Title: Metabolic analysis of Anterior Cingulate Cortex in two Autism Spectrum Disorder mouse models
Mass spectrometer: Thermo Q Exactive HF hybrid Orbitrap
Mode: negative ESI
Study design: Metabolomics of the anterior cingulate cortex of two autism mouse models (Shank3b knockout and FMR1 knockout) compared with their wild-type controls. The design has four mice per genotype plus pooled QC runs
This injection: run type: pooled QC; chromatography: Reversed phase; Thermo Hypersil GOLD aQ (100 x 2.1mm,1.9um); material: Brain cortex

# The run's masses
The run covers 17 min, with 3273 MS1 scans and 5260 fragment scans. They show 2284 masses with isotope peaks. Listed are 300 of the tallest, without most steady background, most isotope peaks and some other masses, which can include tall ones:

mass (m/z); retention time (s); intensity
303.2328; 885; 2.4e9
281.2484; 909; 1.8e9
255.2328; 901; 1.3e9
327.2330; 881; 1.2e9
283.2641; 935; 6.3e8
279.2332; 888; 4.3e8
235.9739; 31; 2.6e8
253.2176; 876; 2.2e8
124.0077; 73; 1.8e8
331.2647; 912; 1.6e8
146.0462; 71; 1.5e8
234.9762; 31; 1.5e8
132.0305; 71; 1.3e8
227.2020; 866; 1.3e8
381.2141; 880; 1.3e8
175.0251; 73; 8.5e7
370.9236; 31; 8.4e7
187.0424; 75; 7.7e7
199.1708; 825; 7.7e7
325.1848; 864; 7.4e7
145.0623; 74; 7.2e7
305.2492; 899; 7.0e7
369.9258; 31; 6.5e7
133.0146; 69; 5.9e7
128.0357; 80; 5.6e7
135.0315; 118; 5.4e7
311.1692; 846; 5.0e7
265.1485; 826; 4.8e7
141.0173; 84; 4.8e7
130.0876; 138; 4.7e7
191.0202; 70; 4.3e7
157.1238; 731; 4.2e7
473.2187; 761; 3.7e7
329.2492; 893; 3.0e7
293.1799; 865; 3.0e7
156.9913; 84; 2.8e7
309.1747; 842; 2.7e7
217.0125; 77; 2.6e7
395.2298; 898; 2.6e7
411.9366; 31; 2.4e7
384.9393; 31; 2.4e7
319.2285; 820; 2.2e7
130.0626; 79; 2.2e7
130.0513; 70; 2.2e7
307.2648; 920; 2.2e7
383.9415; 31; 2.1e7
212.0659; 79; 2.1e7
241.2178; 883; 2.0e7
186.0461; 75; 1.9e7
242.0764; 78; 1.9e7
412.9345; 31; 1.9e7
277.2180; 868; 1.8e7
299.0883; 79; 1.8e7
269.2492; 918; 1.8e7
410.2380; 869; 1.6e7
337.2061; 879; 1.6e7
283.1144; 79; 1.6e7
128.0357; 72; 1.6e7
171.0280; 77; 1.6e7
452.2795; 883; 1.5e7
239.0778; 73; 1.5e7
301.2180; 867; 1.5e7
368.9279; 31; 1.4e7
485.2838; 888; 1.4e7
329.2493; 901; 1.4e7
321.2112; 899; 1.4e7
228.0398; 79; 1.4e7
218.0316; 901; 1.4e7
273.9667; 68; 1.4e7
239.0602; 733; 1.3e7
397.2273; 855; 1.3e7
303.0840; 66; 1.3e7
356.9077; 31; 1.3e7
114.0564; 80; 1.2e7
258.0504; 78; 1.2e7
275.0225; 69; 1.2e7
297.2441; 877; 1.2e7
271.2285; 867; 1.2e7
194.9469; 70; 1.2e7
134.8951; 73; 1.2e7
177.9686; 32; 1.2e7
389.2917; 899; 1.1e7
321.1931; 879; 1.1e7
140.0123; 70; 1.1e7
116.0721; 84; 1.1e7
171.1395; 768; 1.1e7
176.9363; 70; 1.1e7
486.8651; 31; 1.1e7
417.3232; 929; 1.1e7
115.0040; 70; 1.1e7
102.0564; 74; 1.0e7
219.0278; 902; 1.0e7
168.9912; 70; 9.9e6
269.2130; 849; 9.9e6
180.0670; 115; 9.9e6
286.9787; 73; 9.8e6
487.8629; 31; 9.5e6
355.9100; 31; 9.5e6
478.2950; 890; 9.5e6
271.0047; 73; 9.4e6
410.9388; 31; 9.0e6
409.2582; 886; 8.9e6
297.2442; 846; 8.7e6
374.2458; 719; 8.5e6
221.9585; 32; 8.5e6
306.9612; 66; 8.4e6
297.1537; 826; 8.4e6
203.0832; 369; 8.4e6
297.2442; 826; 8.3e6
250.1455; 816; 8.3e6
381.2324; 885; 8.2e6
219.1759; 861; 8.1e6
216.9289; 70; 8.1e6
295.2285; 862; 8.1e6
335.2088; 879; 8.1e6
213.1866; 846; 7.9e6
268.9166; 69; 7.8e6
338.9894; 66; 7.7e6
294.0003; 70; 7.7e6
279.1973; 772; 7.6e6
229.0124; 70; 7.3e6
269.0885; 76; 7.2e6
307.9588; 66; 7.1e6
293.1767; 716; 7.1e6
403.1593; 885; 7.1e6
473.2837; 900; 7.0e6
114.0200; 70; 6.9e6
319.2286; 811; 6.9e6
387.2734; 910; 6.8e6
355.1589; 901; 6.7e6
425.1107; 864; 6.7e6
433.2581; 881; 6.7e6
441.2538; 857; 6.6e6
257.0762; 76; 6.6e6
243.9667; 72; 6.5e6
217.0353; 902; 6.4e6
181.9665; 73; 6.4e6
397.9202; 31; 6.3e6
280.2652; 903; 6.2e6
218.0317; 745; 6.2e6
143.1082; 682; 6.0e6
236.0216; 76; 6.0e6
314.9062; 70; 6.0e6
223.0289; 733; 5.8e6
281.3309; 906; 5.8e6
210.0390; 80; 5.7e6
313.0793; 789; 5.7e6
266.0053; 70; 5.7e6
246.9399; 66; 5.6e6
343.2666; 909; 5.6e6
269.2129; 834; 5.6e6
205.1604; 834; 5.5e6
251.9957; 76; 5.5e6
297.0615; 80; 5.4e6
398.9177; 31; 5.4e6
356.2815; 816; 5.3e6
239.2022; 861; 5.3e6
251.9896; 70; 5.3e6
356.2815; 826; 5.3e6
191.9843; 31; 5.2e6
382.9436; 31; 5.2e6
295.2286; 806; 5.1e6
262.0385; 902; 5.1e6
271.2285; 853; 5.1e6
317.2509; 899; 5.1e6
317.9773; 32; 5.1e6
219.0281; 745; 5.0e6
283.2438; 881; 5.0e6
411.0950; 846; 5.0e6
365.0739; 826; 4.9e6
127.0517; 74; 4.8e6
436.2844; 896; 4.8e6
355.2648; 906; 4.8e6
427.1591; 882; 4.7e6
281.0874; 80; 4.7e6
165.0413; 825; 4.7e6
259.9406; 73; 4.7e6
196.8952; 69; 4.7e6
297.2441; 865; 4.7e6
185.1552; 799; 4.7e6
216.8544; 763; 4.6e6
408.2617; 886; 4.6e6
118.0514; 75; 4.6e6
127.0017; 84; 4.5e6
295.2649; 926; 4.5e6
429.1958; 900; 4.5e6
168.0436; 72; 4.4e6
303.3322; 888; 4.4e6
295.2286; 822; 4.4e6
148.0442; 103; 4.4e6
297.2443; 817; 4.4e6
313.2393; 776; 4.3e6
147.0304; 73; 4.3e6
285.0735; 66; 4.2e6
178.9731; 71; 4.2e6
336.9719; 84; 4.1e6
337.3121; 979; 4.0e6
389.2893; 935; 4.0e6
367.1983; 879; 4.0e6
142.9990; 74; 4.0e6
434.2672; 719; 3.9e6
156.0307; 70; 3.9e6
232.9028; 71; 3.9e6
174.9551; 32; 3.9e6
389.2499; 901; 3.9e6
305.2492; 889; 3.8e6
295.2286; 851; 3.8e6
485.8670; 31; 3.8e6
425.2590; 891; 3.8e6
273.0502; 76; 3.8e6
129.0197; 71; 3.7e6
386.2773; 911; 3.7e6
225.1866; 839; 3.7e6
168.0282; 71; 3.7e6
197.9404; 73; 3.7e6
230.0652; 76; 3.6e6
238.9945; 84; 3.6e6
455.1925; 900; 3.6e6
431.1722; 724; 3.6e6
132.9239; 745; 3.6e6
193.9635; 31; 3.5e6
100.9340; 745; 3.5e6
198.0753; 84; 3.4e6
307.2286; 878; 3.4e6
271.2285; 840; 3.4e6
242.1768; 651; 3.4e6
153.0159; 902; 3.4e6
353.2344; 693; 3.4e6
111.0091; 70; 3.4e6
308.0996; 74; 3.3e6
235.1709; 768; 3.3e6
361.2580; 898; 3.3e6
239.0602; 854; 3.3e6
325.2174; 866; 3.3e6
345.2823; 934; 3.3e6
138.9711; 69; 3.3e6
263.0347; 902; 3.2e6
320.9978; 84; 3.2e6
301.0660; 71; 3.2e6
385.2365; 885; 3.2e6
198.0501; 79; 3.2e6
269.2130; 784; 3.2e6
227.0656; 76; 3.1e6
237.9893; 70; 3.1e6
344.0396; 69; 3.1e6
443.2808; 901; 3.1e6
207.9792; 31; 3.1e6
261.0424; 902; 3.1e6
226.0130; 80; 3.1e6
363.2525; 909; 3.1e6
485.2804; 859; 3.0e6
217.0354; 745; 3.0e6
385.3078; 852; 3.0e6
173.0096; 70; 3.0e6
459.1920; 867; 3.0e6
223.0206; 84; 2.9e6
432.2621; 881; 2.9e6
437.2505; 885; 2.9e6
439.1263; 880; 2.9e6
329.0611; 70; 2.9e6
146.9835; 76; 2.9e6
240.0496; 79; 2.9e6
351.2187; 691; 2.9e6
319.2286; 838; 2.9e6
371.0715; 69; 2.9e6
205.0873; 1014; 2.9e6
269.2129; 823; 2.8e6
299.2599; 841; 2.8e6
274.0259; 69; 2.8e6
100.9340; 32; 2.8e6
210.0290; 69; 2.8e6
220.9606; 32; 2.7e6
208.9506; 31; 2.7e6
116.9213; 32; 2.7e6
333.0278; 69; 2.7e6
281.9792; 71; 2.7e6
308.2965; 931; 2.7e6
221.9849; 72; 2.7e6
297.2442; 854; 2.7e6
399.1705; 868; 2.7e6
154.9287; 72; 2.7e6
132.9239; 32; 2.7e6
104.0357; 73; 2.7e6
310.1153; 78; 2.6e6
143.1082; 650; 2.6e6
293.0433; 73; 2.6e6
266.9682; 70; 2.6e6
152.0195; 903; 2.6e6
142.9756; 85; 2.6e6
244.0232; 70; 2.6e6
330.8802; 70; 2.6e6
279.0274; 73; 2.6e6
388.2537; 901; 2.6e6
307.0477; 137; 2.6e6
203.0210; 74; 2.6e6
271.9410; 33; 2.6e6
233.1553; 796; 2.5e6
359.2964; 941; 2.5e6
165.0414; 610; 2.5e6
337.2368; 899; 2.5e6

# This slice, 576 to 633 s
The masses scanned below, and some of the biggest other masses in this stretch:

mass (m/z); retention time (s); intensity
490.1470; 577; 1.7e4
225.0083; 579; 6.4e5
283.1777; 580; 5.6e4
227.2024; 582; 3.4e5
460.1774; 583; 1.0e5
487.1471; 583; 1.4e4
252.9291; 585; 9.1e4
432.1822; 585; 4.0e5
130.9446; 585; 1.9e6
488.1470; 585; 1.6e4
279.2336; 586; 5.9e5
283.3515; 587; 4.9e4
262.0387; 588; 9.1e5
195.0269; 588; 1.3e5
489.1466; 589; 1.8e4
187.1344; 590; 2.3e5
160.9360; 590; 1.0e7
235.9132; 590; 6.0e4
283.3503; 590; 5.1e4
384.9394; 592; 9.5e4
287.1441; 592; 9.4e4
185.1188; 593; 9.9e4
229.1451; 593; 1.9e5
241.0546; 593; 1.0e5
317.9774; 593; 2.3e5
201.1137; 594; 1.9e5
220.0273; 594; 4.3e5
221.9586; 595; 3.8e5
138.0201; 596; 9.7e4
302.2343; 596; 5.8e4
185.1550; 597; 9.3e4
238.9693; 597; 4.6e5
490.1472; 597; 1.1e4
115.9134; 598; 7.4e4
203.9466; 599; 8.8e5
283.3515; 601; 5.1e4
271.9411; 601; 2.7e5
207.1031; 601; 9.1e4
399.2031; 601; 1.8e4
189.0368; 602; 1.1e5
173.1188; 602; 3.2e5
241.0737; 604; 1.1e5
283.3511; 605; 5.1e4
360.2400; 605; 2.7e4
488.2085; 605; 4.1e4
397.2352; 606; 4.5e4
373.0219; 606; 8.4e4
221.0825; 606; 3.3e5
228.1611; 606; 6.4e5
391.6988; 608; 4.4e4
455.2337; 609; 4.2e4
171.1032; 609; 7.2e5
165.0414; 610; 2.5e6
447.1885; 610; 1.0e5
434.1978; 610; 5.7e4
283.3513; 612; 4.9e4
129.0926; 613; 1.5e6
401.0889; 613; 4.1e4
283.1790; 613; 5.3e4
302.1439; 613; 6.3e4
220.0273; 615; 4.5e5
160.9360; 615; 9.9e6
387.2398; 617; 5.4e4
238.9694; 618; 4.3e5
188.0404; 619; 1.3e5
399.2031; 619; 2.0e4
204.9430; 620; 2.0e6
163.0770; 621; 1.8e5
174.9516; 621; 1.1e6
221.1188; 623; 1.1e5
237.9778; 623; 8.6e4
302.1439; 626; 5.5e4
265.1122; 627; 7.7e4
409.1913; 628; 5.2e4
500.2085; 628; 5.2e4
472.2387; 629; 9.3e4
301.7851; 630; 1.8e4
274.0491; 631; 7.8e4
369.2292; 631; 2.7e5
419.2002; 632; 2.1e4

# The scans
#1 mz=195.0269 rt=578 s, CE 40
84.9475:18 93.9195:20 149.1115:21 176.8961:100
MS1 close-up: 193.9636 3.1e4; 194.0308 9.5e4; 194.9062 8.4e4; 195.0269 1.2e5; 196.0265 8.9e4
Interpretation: Reads as inorganic or metal-containing ion. Estimated probability 0.65. The spectrum may be mixed.

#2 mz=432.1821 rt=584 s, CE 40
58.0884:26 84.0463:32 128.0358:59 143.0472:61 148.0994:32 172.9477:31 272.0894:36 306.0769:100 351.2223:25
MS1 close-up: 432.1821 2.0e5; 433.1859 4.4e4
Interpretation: Ion C18H30N3O7S-, likely [M-H]- of C18H31N3O7S; structure open. Estimated probability 0.93.
Possible structures for C18H31N3O7S [M-H]- (probability):
CCCCCC(CC=O)SCC(NC(=O)CCC(N)C(=O)O)C(=O)NCC(=O)O: 19%
not listed: 81%
Peak formulas, by exact mass:
84.0463 C4H6NO-
128.0358 C5H6NO3-
143.0472 C5H7N2O3-
272.0894 C10H14N3O6-
306.0769 C10H16N3O6S-

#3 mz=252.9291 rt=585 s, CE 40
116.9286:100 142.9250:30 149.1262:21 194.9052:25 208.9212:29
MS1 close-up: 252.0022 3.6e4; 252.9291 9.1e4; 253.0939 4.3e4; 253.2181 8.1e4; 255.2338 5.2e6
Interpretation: Reads as inorganic or metal-containing ion. Estimated probability 0.80. The spectrum may be mixed.

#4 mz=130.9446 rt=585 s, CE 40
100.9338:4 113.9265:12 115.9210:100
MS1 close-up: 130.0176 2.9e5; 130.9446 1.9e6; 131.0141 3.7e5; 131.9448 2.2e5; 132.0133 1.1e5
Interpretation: Reads as inorganic or metal-containing ion. Estimated probability 0.80.

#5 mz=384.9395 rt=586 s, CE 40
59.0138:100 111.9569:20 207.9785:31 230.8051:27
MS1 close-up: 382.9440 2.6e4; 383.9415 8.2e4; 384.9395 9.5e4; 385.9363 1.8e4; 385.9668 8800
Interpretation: Reads as inorganic or metal-containing ion. Estimated probability 0.65.

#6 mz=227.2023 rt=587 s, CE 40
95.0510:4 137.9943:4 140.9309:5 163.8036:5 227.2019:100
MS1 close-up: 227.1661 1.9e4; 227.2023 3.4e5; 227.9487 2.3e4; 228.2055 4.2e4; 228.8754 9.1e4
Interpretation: Best ion formula, uncertain: C14H27O2-.

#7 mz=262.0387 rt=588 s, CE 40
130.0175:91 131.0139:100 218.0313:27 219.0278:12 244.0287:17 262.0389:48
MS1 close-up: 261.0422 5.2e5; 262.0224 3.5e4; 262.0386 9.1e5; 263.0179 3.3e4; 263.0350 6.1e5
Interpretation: Reads as metal adduct ion. Estimated probability 0.60.

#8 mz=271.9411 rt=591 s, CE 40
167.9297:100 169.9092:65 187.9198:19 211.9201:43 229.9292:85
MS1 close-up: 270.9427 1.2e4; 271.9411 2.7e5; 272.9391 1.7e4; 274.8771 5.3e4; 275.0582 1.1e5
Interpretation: Reads as inorganic or metal-containing ion. Estimated probability 0.80.

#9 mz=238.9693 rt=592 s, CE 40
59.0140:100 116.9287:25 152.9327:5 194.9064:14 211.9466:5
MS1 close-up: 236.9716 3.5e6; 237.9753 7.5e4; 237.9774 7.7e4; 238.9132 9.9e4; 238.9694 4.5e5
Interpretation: Candidate ion formulas, none certain: C6H7O6S2- 0.57. The first would be C6H8O6S2 as [M-H]-. Assuming C6H7O6S2-: fragments: 152.9327 C2HO4S2-, 59.0140 C2H3O2-. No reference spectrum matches.

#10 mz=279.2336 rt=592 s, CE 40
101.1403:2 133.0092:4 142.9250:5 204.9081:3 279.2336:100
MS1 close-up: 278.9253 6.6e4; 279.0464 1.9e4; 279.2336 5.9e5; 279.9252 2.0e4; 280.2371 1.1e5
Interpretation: Ion formula C18H31O2-; adduct and structure open.

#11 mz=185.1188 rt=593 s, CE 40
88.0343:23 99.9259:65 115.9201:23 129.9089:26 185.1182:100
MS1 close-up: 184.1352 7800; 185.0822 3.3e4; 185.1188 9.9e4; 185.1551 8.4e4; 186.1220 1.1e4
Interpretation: Ion formula C10H17O3-; adduct and structure open. The spectrum may be mixed.

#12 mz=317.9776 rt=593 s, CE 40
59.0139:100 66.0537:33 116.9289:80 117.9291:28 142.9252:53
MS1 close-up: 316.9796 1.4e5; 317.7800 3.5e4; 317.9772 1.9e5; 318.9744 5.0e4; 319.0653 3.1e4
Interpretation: Reads as inorganic or metal-containing ion. A better scan would help confirm this. Estimated probability 0.78.

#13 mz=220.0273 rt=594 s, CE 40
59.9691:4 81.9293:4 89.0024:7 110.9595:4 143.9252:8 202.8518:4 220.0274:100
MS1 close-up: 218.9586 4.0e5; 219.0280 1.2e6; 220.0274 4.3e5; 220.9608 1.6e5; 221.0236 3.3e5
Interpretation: Reads as inorganic or metal-containing ion. Estimated probability 0.65.

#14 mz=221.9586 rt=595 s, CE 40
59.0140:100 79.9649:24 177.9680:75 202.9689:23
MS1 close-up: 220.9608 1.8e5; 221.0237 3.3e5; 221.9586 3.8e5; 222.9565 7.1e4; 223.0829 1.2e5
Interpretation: Reads as inorganic or metal-containing ion. Estimated probability 0.65.

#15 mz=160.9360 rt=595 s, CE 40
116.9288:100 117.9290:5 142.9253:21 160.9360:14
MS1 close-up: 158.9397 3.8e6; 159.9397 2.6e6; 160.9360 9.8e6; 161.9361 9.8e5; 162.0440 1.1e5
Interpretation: Reads as inorganic or metal-containing ion. Estimated probability 0.80.

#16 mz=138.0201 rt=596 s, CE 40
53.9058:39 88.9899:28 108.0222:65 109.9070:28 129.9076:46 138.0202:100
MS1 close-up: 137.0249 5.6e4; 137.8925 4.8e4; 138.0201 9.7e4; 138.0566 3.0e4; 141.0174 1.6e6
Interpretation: Ion C6H4NO3-, likely [M-H]- of C6H5NO3; structure open.

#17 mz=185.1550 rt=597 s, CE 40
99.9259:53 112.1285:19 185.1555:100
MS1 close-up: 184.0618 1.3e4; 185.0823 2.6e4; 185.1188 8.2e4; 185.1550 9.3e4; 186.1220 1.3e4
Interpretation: Ion formula C11H21O2-; adduct and structure open. A better scan would help confirm this. The spectrum may be mixed.

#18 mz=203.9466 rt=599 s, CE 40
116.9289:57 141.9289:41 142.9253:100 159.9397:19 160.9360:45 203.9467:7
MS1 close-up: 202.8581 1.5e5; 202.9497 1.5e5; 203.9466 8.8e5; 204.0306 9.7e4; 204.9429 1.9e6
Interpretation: Reads as inorganic or metal-containing ion. Estimated probability 0.80.

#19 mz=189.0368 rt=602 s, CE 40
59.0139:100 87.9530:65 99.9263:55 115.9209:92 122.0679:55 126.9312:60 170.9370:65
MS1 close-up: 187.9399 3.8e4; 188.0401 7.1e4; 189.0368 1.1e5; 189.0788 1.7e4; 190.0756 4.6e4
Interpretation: Reads as inorganic or metal-containing ion. Estimated probability 0.65.

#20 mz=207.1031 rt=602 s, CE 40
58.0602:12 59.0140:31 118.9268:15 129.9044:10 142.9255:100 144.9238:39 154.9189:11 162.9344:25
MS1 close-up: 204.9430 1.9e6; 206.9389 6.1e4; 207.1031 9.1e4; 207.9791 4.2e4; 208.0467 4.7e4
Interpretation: Best ion formula, uncertain: C12H15O3-. Much of the strong signal is not assigned to this ion. The spectrum may be mixed.

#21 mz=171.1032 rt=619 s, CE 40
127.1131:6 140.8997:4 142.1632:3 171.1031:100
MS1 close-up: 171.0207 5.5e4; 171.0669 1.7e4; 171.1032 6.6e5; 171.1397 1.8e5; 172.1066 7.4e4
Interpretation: Ion formula C9H15O3-; adduct and structure open.

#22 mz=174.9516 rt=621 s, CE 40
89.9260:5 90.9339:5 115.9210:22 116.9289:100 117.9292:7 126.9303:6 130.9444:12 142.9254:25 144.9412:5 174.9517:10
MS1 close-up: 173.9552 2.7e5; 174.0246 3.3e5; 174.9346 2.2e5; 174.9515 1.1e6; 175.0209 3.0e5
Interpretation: Reads as inorganic or metal-containing ion. Estimated probability 0.80.

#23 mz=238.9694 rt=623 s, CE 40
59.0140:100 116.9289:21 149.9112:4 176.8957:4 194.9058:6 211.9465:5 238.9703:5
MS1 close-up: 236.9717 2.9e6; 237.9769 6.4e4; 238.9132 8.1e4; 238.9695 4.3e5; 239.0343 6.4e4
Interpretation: Candidate ion formulas, none certain: C6H7O6S2- 0.41. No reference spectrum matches.

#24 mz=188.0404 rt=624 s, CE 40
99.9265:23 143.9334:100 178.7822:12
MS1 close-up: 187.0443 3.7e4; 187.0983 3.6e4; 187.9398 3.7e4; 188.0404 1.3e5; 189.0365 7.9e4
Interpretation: Reads as inorganic or metal-containing ion. Estimated probability 0.80.

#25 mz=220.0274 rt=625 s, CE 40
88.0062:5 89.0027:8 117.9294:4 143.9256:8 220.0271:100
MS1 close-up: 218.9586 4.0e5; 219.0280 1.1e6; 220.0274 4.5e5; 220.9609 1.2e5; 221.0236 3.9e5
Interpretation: Reads as inorganic or metal-containing ion. A better scan would help confirm this. Estimated probability 0.78.

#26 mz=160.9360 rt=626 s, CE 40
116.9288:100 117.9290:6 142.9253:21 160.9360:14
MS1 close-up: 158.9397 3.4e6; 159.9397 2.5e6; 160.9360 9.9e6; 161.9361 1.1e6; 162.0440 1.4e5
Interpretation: Reads as inorganic or metal-containing ion. Estimated probability 0.80.

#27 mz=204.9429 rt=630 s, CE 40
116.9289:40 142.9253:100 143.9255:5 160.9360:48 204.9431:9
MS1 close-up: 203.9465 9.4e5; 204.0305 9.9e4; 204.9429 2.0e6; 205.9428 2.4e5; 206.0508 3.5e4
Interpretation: Reads as inorganic or metal-containing ion. Estimated probability 0.80.

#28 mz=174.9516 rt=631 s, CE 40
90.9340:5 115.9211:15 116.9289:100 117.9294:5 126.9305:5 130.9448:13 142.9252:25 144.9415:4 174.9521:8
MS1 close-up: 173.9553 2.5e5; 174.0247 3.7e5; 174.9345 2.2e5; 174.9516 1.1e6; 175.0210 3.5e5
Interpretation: Reads as inorganic or metal-containing ion. Estimated probability 0.80.

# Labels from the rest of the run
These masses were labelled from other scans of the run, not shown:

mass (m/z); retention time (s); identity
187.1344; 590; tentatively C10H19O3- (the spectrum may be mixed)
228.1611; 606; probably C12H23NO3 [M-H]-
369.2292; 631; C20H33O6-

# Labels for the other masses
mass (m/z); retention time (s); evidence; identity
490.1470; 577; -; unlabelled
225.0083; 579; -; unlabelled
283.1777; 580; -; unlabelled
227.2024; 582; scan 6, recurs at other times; tentatively C14H27O2- (perhaps background, or a peak's tail)
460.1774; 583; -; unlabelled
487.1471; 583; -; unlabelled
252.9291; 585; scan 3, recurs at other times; probably an inorganic or metal-containing ion (perhaps background, or a peak's tail)
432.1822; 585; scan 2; probably C18H31N3O7S [M-H]-
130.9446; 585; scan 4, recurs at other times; probably an inorganic or metal-containing ion (perhaps background, or a peak's tail)
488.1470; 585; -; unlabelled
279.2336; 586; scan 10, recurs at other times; probably C18H31O2- (perhaps background, or a peak's tail)
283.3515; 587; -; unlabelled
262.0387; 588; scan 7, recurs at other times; probably a metal adduct ion (perhaps background, or a peak's tail)
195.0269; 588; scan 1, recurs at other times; probably an inorganic or metal-containing ion (perhaps background, or a peak's tail)
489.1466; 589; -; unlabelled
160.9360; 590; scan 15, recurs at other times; probably an inorganic or metal-containing ion (perhaps background, or a peak's tail)
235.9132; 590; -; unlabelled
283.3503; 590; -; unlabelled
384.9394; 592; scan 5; probably an inorganic or metal-containing ion
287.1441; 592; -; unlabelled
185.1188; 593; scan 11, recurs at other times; probably C10H17O3- (the spectrum may be mixed) (perhaps background, or a peak's tail)
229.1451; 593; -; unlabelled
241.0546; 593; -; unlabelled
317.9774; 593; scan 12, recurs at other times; probably an inorganic or metal-containing ion (perhaps background, or a peak's tail)
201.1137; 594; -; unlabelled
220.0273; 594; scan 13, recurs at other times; probably an inorganic or metal-containing ion (perhaps background, or a peak's tail)
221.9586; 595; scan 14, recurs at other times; probably an inorganic or metal-containing ion (perhaps background, or a peak's tail)
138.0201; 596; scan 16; probably C6H5NO3 [M-H]-
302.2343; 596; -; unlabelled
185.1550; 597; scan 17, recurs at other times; probably C11H21O2- (the spectrum may be mixed) (perhaps background, or a peak's tail)
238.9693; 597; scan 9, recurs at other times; unlabelled (perhaps background, or a peak's tail)
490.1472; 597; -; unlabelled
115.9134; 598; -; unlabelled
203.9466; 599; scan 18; probably an inorganic or metal-containing ion
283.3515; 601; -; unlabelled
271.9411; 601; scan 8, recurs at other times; probably an inorganic or metal-containing ion (perhaps background, or a peak's tail)
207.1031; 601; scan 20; tentatively C12H15O3- (the spectrum may be mixed)
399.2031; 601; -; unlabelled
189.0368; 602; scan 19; probably an inorganic or metal-containing ion
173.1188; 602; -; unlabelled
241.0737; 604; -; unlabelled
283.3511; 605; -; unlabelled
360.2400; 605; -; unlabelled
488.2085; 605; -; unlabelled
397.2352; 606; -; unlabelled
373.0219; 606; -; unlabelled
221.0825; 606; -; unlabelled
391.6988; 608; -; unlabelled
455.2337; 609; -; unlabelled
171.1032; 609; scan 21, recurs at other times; probably C9H15O3- (perhaps background, or a peak's tail)
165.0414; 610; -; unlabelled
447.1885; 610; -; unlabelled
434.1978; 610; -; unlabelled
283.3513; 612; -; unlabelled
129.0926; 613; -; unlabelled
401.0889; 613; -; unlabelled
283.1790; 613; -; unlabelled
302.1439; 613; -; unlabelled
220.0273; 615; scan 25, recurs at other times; probably an inorganic or metal-containing ion (perhaps background, or a peak's tail)
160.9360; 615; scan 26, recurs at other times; probably an inorganic or metal-containing ion (perhaps background, or a peak's tail)
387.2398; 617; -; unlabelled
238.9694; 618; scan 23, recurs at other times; unlabelled (perhaps background, or a peak's tail)
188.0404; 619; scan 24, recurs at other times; probably an inorganic or metal-containing ion (perhaps background, or a peak's tail)
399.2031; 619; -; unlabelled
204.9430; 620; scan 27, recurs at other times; probably an inorganic or metal-containing ion (perhaps background, or a peak's tail)
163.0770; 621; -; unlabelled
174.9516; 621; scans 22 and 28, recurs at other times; probably an inorganic or metal-containing ion (perhaps background, or a peak's tail)
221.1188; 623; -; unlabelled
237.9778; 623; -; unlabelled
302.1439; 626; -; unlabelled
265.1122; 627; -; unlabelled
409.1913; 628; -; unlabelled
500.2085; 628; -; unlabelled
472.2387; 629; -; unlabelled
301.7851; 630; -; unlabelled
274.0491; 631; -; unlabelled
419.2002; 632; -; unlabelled